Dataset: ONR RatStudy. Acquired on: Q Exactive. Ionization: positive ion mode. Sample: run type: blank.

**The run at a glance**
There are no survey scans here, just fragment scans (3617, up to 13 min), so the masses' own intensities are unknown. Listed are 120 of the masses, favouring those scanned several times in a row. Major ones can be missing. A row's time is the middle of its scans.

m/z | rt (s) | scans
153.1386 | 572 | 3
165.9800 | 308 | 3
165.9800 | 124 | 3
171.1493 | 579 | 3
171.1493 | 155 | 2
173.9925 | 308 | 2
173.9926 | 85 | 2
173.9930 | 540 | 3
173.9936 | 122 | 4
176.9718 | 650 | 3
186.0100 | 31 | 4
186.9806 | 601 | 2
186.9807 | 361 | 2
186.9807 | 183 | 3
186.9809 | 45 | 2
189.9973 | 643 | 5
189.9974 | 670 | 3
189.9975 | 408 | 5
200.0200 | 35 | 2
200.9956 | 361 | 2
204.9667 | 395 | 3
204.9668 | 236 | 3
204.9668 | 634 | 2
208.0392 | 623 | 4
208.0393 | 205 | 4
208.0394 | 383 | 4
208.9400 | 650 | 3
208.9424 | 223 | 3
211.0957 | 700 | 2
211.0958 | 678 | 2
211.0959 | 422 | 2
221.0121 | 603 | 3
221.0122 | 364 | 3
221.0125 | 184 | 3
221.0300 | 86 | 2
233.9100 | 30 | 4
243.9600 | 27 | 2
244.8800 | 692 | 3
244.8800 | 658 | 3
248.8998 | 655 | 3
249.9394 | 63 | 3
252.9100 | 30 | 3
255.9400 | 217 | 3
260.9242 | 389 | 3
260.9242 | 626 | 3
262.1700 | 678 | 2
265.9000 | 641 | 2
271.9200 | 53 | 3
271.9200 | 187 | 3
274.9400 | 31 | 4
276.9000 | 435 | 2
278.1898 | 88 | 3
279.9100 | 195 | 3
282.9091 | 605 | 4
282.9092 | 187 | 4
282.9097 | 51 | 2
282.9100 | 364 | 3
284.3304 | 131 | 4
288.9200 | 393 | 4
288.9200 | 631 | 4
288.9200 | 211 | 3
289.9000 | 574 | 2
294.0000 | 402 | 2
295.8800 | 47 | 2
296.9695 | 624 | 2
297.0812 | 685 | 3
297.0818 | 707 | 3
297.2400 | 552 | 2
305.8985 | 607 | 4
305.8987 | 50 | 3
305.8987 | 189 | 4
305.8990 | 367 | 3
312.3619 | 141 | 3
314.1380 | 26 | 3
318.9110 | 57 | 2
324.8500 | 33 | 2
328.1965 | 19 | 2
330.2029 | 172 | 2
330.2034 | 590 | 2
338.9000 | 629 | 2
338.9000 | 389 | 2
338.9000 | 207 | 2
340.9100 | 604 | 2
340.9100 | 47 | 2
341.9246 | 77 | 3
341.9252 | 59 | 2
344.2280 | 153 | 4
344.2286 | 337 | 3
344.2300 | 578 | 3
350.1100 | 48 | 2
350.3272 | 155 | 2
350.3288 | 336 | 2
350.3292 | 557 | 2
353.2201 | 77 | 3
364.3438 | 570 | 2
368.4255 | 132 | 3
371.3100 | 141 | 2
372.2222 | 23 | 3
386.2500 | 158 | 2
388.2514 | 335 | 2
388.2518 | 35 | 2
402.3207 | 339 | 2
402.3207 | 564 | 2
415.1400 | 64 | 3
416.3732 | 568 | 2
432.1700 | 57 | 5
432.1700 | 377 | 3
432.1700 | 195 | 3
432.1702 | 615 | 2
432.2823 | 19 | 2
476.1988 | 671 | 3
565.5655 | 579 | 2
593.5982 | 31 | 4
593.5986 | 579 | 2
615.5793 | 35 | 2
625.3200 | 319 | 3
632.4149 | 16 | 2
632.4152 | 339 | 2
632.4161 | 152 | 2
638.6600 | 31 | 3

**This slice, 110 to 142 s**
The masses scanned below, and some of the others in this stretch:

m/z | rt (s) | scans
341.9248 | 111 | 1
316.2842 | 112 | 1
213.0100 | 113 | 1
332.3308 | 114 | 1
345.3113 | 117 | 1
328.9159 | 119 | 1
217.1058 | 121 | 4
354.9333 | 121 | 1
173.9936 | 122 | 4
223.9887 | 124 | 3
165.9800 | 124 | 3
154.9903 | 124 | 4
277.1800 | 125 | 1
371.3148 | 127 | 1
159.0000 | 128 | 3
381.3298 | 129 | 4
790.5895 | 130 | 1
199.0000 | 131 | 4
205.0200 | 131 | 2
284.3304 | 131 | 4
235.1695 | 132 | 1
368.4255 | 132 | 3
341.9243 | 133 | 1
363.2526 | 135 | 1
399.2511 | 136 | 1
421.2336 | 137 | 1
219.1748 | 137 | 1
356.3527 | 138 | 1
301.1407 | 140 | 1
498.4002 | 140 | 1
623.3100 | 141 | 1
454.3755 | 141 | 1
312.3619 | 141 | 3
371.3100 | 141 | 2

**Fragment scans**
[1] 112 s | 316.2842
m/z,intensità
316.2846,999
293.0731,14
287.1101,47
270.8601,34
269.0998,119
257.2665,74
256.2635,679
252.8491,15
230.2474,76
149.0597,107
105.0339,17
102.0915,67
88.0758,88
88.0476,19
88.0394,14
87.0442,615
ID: Precursor loses C2H4O2 to 256.2635. Tentatively 2-[dodecyl(2-hydroxyethyl)amino]ethyl acetate, CCCCCCCCCCCCN(CCO)CCOC(C)=O or a related isomer (C18H37NO3, [M+H]+). Estimated probability 0.56.

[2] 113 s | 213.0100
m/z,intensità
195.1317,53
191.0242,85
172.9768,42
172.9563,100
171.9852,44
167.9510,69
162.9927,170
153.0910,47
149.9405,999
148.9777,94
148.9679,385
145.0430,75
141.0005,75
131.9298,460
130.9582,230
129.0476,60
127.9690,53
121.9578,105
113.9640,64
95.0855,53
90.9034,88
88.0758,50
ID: Reads as inorganic or metal-containing ion. Estimated probability 0.80.

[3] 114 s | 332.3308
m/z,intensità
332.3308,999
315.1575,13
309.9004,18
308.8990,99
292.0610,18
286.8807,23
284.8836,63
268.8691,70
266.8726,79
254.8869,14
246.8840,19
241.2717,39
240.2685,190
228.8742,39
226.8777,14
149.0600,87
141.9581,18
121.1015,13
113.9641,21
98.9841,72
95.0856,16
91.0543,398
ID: Tentatively Benzyl-dimethyl-tetradecylammonium, CCCCCCCCCCCCCC[N+](C)(C)Cc1ccccc1 or a related isomer (C23H42N, [M]+). Estimated probability 0.57. Likely class: Benzene and substituted derivatives.

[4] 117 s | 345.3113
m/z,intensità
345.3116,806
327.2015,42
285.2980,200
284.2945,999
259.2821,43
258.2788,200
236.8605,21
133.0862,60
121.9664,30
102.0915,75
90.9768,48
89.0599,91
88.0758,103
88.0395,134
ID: Ranked ion formulas (unconfirmed): C19H41N2O3+ 0.56. If right, neutral C19H40N2O3, [M+H]+.

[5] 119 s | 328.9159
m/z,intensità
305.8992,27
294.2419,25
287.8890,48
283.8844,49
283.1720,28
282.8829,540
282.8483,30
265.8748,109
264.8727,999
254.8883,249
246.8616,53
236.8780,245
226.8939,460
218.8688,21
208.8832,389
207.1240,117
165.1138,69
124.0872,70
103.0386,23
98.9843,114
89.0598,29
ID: Reads as inorganic or metal-containing ion. Estimated probability 0.80.

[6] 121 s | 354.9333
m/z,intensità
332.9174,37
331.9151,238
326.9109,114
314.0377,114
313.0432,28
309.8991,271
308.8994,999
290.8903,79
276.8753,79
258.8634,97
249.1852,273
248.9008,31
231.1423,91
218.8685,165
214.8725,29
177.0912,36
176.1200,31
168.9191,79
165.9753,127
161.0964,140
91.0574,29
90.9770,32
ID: Reads as inorganic or metal-containing ion. Estimated probability 0.80.

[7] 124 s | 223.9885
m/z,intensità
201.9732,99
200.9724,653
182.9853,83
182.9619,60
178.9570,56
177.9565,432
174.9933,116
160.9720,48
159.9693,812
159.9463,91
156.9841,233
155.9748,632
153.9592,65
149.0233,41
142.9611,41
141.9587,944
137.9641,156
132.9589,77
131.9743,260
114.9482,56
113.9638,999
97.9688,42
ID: Reads as inorganic or metal-containing ion. Estimated probability 0.80.

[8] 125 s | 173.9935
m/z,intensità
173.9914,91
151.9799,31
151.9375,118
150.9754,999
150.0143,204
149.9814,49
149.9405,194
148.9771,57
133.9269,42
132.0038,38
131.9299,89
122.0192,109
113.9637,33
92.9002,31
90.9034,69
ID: Reads as inorganic or metal-containing ion. Estimated probability 0.80.

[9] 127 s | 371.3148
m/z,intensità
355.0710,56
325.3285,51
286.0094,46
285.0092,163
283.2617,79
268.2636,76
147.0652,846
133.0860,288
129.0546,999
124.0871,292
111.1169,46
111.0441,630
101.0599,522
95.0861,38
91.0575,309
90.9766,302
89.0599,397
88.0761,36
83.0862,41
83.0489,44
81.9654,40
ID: [M+H]+ of C22H42O4; probably Di(2-ethylhexyl) adipate, CCCCC(CC)COC(=O)CCCCC(=O)OCC(CC)CCCC or a near isomer. Estimated probability 0.81. Likely class: Fatty Acyls.
Structure candidates for C22H42O4 [M+H]+, most likely first:
- 0.40 Di(2-ethylhexyl) adipate, CCCCC(CC)COC(=O)CCCCC(=O)OCC(CC)CCCC
- 0.60 none of these

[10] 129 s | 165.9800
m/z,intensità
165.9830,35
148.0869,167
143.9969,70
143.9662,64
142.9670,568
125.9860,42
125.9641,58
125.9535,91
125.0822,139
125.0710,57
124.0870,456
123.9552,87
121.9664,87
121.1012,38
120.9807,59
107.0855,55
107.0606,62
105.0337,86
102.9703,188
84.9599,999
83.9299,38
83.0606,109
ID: Reads as inorganic or metal-containing ion. Estimated probability 0.80.

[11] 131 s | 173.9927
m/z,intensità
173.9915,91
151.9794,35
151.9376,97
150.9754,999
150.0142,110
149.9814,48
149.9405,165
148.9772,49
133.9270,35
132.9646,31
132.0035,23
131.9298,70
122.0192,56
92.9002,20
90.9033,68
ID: Reads as inorganic or metal-containing ion. Estimated probability 0.80.

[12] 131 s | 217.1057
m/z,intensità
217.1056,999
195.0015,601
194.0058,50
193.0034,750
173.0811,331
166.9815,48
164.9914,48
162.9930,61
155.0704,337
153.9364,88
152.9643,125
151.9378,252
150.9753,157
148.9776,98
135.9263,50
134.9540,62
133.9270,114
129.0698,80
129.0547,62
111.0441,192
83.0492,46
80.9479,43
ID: Best ion formula, uncertain: C10H17O5+. Much of the strong signal is not assigned to this ion.

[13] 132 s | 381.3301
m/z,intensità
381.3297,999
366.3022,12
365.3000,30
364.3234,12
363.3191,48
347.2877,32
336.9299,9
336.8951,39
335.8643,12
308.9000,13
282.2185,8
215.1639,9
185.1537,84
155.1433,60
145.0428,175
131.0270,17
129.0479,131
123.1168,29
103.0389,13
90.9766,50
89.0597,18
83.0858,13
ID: Precursor loses H2O to 363.3191.

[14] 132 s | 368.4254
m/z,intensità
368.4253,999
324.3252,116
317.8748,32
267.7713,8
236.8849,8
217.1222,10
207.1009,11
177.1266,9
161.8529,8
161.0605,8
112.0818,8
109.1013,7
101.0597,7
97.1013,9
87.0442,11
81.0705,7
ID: Unknown.

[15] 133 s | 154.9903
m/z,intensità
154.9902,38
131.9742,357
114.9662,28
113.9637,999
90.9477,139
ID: Reads as inorganic or metal-containing ion. Estimated probability 0.80.

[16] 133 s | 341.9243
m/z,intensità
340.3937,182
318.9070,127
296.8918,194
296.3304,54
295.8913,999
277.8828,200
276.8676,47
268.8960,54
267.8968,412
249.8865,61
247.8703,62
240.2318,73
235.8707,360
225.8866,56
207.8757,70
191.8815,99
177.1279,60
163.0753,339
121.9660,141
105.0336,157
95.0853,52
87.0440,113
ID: Reads as inorganic or metal-containing ion. Estimated probability 0.80.

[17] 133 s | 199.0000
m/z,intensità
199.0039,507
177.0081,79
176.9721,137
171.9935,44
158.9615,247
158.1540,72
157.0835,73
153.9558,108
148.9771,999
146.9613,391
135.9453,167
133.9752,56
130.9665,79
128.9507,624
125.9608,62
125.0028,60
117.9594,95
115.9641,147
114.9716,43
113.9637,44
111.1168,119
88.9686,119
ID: Reads as inorganic or metal-containing ion. Estimated probability 0.80.

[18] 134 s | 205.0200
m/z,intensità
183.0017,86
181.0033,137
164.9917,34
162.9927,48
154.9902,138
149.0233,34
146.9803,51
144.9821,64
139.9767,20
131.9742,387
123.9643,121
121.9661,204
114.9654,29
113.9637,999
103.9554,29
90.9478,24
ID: Reads as inorganic or metal-containing ion. Estimated probability 0.80.

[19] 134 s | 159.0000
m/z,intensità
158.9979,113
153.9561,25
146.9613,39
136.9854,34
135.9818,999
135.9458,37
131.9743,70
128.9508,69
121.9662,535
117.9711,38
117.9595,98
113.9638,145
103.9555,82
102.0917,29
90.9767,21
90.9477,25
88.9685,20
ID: Reads as inorganic or metal-containing ion. Estimated probability 0.80.

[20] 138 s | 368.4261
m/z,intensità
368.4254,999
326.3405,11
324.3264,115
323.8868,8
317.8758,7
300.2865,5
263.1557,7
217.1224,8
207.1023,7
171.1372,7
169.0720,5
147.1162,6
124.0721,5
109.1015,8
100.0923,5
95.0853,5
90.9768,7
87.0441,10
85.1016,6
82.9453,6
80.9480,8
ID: Not annotated.

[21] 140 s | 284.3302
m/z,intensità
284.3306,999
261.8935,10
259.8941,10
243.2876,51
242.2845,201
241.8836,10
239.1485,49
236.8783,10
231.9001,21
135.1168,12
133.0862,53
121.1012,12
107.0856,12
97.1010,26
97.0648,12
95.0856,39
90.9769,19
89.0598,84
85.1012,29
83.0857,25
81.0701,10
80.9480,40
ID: Precursor loses C3H6 to 242.2845. Best ion formula, uncertain: C19H42N+.

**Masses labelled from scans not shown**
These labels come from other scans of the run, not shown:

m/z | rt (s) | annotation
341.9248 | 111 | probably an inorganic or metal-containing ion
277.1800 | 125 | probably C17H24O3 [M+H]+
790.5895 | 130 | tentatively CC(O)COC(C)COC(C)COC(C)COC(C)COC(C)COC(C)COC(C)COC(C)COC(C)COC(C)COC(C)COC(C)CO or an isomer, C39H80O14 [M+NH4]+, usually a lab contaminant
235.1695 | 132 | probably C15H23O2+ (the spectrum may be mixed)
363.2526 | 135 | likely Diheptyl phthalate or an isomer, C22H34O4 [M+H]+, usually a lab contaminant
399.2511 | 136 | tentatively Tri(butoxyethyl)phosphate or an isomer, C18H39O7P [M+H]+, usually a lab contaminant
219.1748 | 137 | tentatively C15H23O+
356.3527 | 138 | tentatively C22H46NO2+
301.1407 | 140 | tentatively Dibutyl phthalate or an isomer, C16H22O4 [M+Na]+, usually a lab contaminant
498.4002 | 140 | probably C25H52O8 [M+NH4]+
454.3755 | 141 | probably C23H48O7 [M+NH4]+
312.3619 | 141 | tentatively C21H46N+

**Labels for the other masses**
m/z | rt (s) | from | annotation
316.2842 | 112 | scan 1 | tentatively 2-[dodecyl(2-hydroxyethyl)amino]ethyl acetate or an isomer, C18H37NO3 [M+H]+, usually a lab contaminant
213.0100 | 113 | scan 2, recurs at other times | probably an inorganic or metal-containing ion (perhaps background, or a peak's tail)
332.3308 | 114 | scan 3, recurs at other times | tentatively Benzyl-dimethyl-tetradecylammonium or an isomer, C23H42N [M]+, usually a lab contaminant (perhaps background, or a peak's tail)
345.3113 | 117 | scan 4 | unassigned
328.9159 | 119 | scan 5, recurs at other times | probably an inorganic or metal-containing ion (perhaps background, or a peak's tail)
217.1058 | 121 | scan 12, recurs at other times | tentatively C10H17O5+ (the spectrum may be mixed) (perhaps background, or a peak's tail)
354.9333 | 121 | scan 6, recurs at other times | probably an inorganic or metal-containing ion (perhaps background, or a peak's tail)
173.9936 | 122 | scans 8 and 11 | probably an inorganic or metal-containing ion
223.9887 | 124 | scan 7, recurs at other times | probably an inorganic or metal-containing ion (perhaps background, or a peak's tail)
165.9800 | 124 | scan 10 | probably an inorganic or metal-containing ion
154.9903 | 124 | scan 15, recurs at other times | probably an inorganic or metal-containing ion (perhaps background, or a peak's tail)
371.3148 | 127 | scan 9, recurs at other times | likely Di(2-ethylhexyl) adipate or an isomer, C22H42O4 [M+H]+, usually a lab contaminant (perhaps background, or a peak's tail)
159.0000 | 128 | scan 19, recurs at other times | probably an inorganic or metal-containing ion (perhaps background, or a peak's tail)
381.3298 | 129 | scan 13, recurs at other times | unassigned (perhaps background, or a peak's tail)
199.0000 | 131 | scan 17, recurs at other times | probably an inorganic or metal-containing ion (perhaps background, or a peak's tail)
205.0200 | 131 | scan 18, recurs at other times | probably an inorganic or metal-containing ion (perhaps background, or a peak's tail)
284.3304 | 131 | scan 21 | tentatively C19H42N+
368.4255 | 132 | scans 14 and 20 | unassigned
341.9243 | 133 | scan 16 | probably an inorganic or metal-containing ion
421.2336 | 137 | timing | probably [M+Na]+ of the molecule that gives 399.2511 (tentatively Tri(butoxyethyl)phosphate or an isomer), usually a lab contaminant
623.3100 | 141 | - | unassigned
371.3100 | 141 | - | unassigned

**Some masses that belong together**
- At 136 s, 2 masses probably come from one molecule, tentatively Tri(butoxyethyl)phosphate or an isomer (C18H39O7P), usually a lab contaminant: 399.2511 [M+H]+ and 421.2336 [M+Na]+.